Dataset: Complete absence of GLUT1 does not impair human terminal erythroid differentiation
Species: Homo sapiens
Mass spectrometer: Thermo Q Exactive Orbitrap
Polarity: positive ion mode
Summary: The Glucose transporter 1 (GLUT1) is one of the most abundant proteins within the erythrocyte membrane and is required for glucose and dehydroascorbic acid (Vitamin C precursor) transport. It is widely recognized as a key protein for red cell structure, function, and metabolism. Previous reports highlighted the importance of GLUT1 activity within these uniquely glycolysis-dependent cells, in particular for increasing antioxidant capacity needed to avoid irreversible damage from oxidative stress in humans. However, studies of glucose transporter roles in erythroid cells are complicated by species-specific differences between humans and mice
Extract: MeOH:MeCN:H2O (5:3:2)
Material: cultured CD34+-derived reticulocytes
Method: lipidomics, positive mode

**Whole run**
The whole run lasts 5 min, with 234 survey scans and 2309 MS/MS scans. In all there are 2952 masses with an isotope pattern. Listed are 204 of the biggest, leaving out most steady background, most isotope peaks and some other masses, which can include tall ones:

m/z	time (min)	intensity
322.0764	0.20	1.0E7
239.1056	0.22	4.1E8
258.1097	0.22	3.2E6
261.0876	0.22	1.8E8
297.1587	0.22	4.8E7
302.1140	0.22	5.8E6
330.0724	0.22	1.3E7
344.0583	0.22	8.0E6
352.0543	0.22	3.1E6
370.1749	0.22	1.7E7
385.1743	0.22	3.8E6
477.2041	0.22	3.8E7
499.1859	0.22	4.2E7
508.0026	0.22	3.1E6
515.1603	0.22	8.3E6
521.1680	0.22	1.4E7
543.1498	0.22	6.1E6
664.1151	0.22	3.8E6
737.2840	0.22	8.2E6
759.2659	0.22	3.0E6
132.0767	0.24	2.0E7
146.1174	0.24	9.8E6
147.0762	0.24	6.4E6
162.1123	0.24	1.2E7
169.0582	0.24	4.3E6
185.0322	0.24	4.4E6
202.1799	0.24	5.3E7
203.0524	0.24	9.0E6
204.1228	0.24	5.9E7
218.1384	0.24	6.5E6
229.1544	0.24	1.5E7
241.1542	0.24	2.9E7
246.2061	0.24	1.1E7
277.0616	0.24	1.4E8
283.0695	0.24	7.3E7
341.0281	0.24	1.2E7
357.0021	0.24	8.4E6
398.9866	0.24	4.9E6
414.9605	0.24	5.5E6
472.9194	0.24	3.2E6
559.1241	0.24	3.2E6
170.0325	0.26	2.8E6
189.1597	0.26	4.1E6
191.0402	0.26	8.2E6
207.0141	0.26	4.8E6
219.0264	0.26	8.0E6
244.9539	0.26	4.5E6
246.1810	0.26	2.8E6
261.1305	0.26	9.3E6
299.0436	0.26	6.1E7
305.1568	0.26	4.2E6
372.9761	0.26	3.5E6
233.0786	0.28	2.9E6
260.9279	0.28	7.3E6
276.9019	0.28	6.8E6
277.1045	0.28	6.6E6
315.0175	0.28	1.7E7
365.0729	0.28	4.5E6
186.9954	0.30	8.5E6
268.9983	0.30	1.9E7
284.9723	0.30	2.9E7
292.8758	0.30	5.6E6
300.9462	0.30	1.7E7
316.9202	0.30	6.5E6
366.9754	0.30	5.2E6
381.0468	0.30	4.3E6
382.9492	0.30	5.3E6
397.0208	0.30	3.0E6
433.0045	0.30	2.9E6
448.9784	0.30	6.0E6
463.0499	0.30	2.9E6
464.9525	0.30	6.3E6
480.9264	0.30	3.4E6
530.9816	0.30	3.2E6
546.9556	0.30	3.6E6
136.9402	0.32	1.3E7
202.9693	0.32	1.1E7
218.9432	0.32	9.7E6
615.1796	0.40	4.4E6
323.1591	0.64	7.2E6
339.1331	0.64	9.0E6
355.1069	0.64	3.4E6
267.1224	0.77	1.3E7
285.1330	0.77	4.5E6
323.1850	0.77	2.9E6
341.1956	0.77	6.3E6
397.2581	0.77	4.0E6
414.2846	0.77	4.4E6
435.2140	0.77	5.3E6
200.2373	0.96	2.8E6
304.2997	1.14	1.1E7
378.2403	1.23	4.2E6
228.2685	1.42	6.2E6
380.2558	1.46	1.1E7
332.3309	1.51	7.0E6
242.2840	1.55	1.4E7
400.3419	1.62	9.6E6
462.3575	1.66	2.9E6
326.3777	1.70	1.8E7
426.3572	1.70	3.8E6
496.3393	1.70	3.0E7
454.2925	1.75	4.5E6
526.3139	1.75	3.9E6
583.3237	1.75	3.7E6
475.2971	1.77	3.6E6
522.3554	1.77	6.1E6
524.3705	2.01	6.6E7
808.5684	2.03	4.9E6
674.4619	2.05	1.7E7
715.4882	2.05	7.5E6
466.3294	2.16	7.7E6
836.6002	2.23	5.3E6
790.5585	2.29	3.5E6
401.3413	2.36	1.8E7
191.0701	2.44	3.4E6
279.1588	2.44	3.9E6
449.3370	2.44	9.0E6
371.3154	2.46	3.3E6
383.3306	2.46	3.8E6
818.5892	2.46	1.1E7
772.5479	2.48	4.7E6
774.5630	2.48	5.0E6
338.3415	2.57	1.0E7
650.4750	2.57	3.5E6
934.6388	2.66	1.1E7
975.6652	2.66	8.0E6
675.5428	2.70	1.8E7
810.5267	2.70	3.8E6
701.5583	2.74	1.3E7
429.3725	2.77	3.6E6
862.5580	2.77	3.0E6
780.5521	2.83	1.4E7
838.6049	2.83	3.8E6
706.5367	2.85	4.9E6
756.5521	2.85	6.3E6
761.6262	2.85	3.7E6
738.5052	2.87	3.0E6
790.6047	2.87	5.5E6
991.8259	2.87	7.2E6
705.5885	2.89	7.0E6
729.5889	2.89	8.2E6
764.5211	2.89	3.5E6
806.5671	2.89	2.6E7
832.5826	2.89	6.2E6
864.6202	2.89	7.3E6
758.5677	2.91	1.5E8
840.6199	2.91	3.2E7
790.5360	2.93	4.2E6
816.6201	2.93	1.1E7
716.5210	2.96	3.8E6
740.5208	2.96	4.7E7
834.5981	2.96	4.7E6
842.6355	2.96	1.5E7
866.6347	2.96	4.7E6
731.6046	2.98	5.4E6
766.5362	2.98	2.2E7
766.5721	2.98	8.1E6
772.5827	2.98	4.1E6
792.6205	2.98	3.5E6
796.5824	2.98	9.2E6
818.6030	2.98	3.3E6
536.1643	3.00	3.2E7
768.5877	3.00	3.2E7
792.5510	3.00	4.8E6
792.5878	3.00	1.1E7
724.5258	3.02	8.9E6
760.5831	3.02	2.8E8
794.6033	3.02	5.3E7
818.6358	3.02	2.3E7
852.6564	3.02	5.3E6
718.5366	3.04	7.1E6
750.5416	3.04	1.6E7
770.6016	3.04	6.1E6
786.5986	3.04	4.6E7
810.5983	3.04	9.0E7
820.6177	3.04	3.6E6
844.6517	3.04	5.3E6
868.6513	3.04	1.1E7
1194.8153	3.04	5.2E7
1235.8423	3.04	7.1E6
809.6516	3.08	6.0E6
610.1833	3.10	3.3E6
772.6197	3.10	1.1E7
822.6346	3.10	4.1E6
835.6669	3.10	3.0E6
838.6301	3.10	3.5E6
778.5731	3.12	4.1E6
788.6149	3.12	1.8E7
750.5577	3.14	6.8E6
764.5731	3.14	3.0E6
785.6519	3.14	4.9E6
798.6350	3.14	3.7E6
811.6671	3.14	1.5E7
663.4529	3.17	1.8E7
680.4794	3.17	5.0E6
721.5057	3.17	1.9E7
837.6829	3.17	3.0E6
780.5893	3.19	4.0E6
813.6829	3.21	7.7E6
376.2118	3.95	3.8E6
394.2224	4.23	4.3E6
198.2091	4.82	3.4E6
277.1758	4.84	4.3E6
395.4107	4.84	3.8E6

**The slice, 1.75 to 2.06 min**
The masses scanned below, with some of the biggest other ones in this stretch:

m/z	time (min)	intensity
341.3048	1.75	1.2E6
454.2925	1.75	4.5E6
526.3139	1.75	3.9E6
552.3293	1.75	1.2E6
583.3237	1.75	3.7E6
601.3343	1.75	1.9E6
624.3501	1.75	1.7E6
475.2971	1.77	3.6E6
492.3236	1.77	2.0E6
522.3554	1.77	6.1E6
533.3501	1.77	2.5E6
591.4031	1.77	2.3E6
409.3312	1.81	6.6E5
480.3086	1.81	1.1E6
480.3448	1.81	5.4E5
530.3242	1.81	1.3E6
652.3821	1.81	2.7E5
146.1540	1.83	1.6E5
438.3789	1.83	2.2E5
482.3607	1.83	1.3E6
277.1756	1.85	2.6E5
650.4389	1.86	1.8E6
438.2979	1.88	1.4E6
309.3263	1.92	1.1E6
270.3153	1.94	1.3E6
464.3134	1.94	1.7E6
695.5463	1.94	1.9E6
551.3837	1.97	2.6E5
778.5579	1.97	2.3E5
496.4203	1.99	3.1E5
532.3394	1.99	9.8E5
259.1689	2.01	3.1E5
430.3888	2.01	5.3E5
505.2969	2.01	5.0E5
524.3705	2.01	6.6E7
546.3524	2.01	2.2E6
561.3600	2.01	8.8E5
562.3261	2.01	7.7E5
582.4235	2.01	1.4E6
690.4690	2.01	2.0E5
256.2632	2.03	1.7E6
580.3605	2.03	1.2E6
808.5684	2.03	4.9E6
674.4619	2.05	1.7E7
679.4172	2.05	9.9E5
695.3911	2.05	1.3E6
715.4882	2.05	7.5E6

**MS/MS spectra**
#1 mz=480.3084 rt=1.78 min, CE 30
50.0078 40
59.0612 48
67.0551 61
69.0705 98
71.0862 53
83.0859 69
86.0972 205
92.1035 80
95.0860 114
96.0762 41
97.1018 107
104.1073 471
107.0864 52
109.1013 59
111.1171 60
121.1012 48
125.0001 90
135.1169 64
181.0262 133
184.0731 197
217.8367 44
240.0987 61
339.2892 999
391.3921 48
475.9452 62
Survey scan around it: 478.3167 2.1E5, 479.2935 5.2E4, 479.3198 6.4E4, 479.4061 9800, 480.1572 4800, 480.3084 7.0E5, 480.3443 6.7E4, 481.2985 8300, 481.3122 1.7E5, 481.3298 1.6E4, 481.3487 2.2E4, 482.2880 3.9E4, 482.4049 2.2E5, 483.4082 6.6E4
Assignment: Composition C23H47NO7P+; not identified further. Likely class: Glycerophospholipids.
Peaks:
- 67.0551 C5H7+
- 69.0705 C5H9+
- 71.0862 C5H11+
- 83.0859 C6H11+
- 86.0972 C5H12N+
- 95.0860 C7H11+
- 97.1018 C7H13+
- 104.1073 C5H14NO+
- 107.0864 C8H11+
- 109.1013 C8H13+
- 111.1171 C8H15+
- 121.1012 C9H13+
- 125.0001 C2H6O4P+
- 135.1169 C10H15+
- 181.0262 C5H10O5P+
- 184.0731 C5H15NO4P+

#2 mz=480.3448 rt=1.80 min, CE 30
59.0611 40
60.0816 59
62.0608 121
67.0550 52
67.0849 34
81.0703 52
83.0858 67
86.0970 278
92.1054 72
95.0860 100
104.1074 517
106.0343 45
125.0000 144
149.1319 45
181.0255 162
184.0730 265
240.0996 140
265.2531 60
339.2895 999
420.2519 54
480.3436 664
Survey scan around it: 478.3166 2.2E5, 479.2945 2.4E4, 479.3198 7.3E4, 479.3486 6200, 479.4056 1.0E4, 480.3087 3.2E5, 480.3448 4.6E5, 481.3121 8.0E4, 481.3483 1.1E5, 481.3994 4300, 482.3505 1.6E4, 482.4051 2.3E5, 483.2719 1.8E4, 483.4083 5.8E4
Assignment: Likely the lipid LPC O-16:1 (C24H50NO6P, [M+H]+).
Peaks:
- 60.0816 C3H10N+
- 62.0608 C2H8NO+
- 67.0550 C5H7+
- 81.0703 C6H9+
- 83.0858 C6H11+
- 86.0970 C5H12N+
- 95.0860 C7H11+
- 104.1074 C5H14NO+
- 125.0000 C2H6O4P+
- 184.0730 C5H15NO4P+
- 240.0996 C8H19NO5P+
- 265.2531 C18H33O+
- 339.2895 C21H39O3+
- 480.3436 C24H51NO6P+ precursor

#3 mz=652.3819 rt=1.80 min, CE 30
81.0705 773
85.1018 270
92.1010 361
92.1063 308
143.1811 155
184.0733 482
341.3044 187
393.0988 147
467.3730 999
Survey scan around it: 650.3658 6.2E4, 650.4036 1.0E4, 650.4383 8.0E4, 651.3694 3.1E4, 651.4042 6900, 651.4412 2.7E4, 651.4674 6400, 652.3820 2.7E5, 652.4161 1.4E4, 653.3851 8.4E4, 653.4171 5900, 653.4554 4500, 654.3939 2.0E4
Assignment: A weak lead: PS 25:1;O, C31H58NO11P, [M+H]+.
Peaks:
- 81.0705 C6H9+
- 85.1018 C6H13+
- 184.0733 C5H15NO4P+
- 467.3730 C28H51O5+

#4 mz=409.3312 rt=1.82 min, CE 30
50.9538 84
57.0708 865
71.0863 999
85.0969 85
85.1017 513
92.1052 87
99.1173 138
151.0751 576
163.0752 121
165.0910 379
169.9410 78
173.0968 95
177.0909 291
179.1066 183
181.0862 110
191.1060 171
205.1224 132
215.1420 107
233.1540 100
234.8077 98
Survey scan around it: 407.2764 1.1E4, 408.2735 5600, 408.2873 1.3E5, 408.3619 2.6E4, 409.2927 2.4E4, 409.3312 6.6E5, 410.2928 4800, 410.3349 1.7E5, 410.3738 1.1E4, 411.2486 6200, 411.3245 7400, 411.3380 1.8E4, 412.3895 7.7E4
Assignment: Ion C25H45O4+, likely [M+H]+ of C25H44O4; structure open.
Peaks:
- 57.0708 C4H9+
- 71.0863 C5H11+
- 85.1017 C6H13+
- 99.1173 C7H15+
- 151.0751 C9H11O2+
- 163.0752 C10H11O2+
- 165.0910 C10H13O2+
- 173.0968 C12H13O+
- 177.0909 C11H13O2+
- 179.1066 C11H15O2+
- 181.0862 C10H13O3+
- 205.1224 C13H17O2+

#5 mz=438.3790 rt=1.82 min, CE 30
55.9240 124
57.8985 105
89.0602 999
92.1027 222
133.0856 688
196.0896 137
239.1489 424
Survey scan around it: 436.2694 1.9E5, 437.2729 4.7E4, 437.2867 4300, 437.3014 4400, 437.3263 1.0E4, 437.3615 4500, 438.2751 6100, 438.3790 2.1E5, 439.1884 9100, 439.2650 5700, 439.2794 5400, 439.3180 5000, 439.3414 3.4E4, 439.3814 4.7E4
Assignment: Ion C23H52NO6+, likely [M+NH4]+ of C23H48O6; structure open. Likely class: Organooxygen compounds.
Peaks:
- 239.1489 C10H23O6+
Possible structures for C23H48O6 [M+NH4]+ (probability):
- 13% 2-[2-[2-[2-(2-tridecoxyethoxy)ethoxy]ethoxy]ethoxy]ethanol, CCCCCCCCCCCCCOCCOCCOCCOCCOCCO
- 8% CCCCCCCCCCCC(C)OCCOCCOCCOCCOCCO (in silico)
- 3% CCCCCCCC(CCCCC)OCCOCCOCCOCCOCCO
- 76% none of these

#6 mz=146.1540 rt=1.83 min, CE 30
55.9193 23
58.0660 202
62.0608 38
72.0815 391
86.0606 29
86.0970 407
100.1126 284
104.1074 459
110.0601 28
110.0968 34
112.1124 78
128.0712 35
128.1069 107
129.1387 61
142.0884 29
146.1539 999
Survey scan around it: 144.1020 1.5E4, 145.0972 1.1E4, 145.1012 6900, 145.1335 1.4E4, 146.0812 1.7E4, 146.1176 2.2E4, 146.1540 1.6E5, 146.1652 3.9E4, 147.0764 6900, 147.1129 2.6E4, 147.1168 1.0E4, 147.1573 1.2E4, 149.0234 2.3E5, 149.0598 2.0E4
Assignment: Ion C8H20NO+, likely [M+H]+ of C8H19NO; structure open. Likely class: Organonitrogen compounds.
Peaks:
- 58.0660 C3H8N+ loss of C5H12O
- 62.0608 C2H8NO+ loss of C6H12
- 72.0815 C4H10N+ loss of C4H10O
- 86.0970 C5H12N+ loss of C3H8O
- 100.1126 C6H14N+ loss of C2H6O
- 104.1074 C5H14NO+ loss of C3H6
- 112.1124 C7H14N+
- 146.1539 C8H20NO+ precursor
Possible structures for C8H19NO [M+H]+ (probability):
- 31% N-ethyl-N-propylpropan-1-amine oxide, CCC[N+]([O-])(CC)CCC
- 6% CCCC[N+](C)([O-])CCC (in silico)
- 63% none of these

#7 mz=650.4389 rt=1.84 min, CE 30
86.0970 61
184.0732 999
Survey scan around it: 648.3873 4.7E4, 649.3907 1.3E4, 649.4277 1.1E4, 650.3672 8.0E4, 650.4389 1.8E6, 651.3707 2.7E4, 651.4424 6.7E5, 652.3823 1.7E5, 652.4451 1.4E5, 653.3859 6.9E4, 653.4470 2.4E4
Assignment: A weak lead: PC 25:1;O, C33H65NO9P, [M]+.
Peaks:
- 86.0970 C5H12N+
- 184.0732 C5H15NO4P+

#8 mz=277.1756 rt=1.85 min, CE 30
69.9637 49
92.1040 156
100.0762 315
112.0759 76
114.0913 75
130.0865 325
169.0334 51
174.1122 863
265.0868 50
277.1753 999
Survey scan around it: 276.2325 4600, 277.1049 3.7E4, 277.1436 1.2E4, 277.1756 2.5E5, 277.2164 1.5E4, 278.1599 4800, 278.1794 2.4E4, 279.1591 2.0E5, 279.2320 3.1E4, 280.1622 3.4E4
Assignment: Tentative composition C12H25N2O5+.
Peaks:
- 100.0762 C5H10NO+
- 112.0759 C6H10NO+
- 114.0913 C6H12NO+
- 130.0865 C6H12NO2+
- 174.1122 C8H16NO3+
- 277.1753 C12H25N2O5+ precursor

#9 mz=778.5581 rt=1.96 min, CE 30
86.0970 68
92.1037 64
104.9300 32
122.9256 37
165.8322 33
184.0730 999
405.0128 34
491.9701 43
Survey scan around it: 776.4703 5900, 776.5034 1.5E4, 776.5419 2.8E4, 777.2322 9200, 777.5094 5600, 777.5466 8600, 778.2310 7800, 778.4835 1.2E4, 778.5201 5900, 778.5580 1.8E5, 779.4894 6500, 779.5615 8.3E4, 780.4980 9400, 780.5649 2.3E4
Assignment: A weak lead: PS 35:0, C41H80NO10P, [M+H]+.
Peaks:
- 86.0970 C5H12N+
- 184.0730 C5H15NO4P+

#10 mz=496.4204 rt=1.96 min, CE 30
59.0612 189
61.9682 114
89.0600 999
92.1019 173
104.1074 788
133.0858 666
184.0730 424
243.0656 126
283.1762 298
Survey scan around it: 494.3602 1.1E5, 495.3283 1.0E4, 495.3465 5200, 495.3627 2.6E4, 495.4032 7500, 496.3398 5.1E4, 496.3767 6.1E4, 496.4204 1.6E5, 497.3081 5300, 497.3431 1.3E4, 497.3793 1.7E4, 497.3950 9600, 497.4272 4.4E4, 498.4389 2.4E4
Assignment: Fragments with one fitting formula: 104.1074 C5H14NO+, 89.0600 C4H9O2+.

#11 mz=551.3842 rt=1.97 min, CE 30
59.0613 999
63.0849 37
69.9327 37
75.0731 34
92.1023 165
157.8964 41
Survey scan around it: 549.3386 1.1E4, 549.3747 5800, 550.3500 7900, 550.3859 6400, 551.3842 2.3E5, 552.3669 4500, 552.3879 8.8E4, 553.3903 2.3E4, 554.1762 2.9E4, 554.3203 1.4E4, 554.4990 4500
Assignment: Tentative composition C34H51N2O4+.
Peaks:
- 59.0613 C2H7N2+
Possible structures for C34H47NO4 [M+NH4]+ (probability):
- 15% Celivarone, CCCCc1oc2ccc(C(=O)OC(C)C)cc2c1C(=O)c1ccc(CCCN(CCCC)CCCC)cc1
- 85% none of these

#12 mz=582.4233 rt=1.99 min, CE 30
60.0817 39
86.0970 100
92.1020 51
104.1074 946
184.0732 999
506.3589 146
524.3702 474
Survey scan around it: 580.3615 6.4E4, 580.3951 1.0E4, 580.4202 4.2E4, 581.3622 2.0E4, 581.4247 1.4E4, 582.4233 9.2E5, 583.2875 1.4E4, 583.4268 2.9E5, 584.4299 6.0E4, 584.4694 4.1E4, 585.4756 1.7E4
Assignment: Fragments with one fitting formula: 104.1074 C5H14NO+, 86.0970 C5H12N+.

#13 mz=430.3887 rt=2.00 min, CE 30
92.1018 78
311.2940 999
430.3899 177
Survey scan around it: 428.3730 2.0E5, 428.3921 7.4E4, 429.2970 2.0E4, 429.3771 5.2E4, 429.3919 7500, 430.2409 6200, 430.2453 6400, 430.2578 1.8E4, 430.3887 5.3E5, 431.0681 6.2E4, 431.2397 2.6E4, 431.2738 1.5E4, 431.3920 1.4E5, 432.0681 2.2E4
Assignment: Tentative composition C25H52NO4+.

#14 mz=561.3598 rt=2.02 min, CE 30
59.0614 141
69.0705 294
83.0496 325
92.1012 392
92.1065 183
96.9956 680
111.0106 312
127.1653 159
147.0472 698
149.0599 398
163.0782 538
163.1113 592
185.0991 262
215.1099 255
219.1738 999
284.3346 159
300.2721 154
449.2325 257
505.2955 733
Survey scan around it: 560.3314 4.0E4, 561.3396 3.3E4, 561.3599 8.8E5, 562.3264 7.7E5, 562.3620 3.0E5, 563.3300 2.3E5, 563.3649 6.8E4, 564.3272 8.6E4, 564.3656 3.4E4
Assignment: Fragments with one fitting formula: 83.0496 C5H7O+, 69.0705 C5H9+.

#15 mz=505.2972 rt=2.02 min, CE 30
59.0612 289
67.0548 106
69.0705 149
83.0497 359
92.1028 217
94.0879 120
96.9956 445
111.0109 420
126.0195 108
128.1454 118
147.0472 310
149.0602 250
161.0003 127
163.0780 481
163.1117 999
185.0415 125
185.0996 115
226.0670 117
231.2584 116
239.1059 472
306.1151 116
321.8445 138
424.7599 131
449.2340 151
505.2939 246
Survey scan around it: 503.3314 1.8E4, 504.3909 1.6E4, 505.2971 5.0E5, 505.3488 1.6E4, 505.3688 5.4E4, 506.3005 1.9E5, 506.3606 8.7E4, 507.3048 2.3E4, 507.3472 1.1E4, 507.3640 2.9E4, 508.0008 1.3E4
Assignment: Fragments with one fitting formula: 126.0195 C5H4NO3+, 83.0497 C5H7O+, 69.0705 C5H9+, 67.0548 C5H7+.

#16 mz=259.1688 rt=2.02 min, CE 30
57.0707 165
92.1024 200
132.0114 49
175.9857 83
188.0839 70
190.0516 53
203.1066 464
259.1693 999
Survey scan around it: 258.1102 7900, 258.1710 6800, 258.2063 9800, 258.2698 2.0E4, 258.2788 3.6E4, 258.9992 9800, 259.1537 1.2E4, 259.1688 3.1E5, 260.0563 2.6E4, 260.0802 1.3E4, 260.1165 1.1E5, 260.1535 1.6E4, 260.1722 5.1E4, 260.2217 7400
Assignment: Composition C17H23O2+; not identified further. A better scan would help confirm this.
Peaks:
- 57.0707 C4H9+
- 188.0839 C12H12O2+•
- 203.1066 C13H15O2+ loss of C4H8
- 259.1693 C17H23O2+ precursor

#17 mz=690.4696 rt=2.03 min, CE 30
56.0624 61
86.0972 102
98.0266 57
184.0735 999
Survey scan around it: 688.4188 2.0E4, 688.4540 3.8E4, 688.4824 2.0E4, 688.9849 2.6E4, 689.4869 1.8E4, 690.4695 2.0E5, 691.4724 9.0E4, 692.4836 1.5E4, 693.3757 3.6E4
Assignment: A weak lead: PS 30:0, C36H70NO10P, [M+H-H2O]+.
Peaks:
- 86.0972 C5H12N+
- 184.0735 C5H15NO4P+

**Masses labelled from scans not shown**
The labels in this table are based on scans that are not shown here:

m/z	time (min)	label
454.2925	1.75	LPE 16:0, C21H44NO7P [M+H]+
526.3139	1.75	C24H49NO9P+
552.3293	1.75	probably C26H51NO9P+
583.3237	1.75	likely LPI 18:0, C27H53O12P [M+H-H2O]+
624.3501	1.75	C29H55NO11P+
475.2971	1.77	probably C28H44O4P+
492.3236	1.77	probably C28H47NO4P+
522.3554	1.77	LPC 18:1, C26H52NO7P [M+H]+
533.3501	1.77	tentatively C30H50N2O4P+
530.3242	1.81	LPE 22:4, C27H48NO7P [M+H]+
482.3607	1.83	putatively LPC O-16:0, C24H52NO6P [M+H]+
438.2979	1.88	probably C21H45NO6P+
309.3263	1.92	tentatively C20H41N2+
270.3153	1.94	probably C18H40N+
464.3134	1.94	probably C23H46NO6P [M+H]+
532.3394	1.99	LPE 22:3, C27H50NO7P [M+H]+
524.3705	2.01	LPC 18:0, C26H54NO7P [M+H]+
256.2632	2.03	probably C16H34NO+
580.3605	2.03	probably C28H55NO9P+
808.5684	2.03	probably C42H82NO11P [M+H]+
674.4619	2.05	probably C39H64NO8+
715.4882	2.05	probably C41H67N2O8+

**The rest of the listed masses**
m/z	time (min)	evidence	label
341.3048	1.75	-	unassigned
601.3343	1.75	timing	probably [M+H]+ of the molecule that gives 583.3237 (likely LPI 18:0)
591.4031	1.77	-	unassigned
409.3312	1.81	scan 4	probably C25H44O4 [M+H]+
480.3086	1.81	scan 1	C23H47NO7P+
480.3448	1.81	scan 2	likely LPC O-16:1, C24H50NO6P [M+H]+
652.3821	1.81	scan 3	tentatively PS 25:1;O, C31H58NO11P [M+H]+
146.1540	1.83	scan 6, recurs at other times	probably C8H19NO [M+H]+ (perhaps background, or a peak's tail)
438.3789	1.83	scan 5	probably C23H48O6 [M+NH4]+
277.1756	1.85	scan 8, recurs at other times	tentatively C12H25N2O5+ (perhaps background, or a peak's tail)
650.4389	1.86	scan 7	tentatively PC 25:1;O, C33H65NO9P [M]+
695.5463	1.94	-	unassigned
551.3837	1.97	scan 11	tentatively C34H51N2O4+
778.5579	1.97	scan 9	tentatively PS 35:0, C41H80NO10P [M+H]+
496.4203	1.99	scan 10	unassigned
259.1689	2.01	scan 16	probably C17H23O2+
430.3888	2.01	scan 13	tentatively C25H52NO4+
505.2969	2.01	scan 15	unassigned
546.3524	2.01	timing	probably [M+Na]+ of the molecule that gives 524.3705 (LPC 18:0)
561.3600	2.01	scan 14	unassigned
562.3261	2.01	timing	probably [M+K]+ of the molecule that gives 524.3705 (LPC 18:0)
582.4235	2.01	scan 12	unassigned
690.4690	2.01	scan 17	tentatively PS 30:0, C36H70NO10P [M+H-H2O]+
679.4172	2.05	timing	probably [M+Na]+ of the molecule that gives 674.4619 (C39H60O8)
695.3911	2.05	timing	probably [M+K]+ of the molecule that gives 674.4619 (C39H60O8)

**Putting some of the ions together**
- At 1.75 min, 2 masses probably come from one molecule, likely LPI 18:0 (C27H53O12P): 583.3237 [M+H-H2O]+ and 601.3343 [M+H]+.
- At 2.01 min, 3 masses probably come from one molecule, LPC 18:0 (C26H54NO7P): 524.3705 [M+H]+, 546.3524 [M+Na]+ and 562.3261 [M+K]+.
- At 2.05 min, 3 masses probably come from one molecule, C39H60O8: 674.4619 [M+NH4]+, 679.4172 [M+Na]+ and 695.3911 [M+K]+.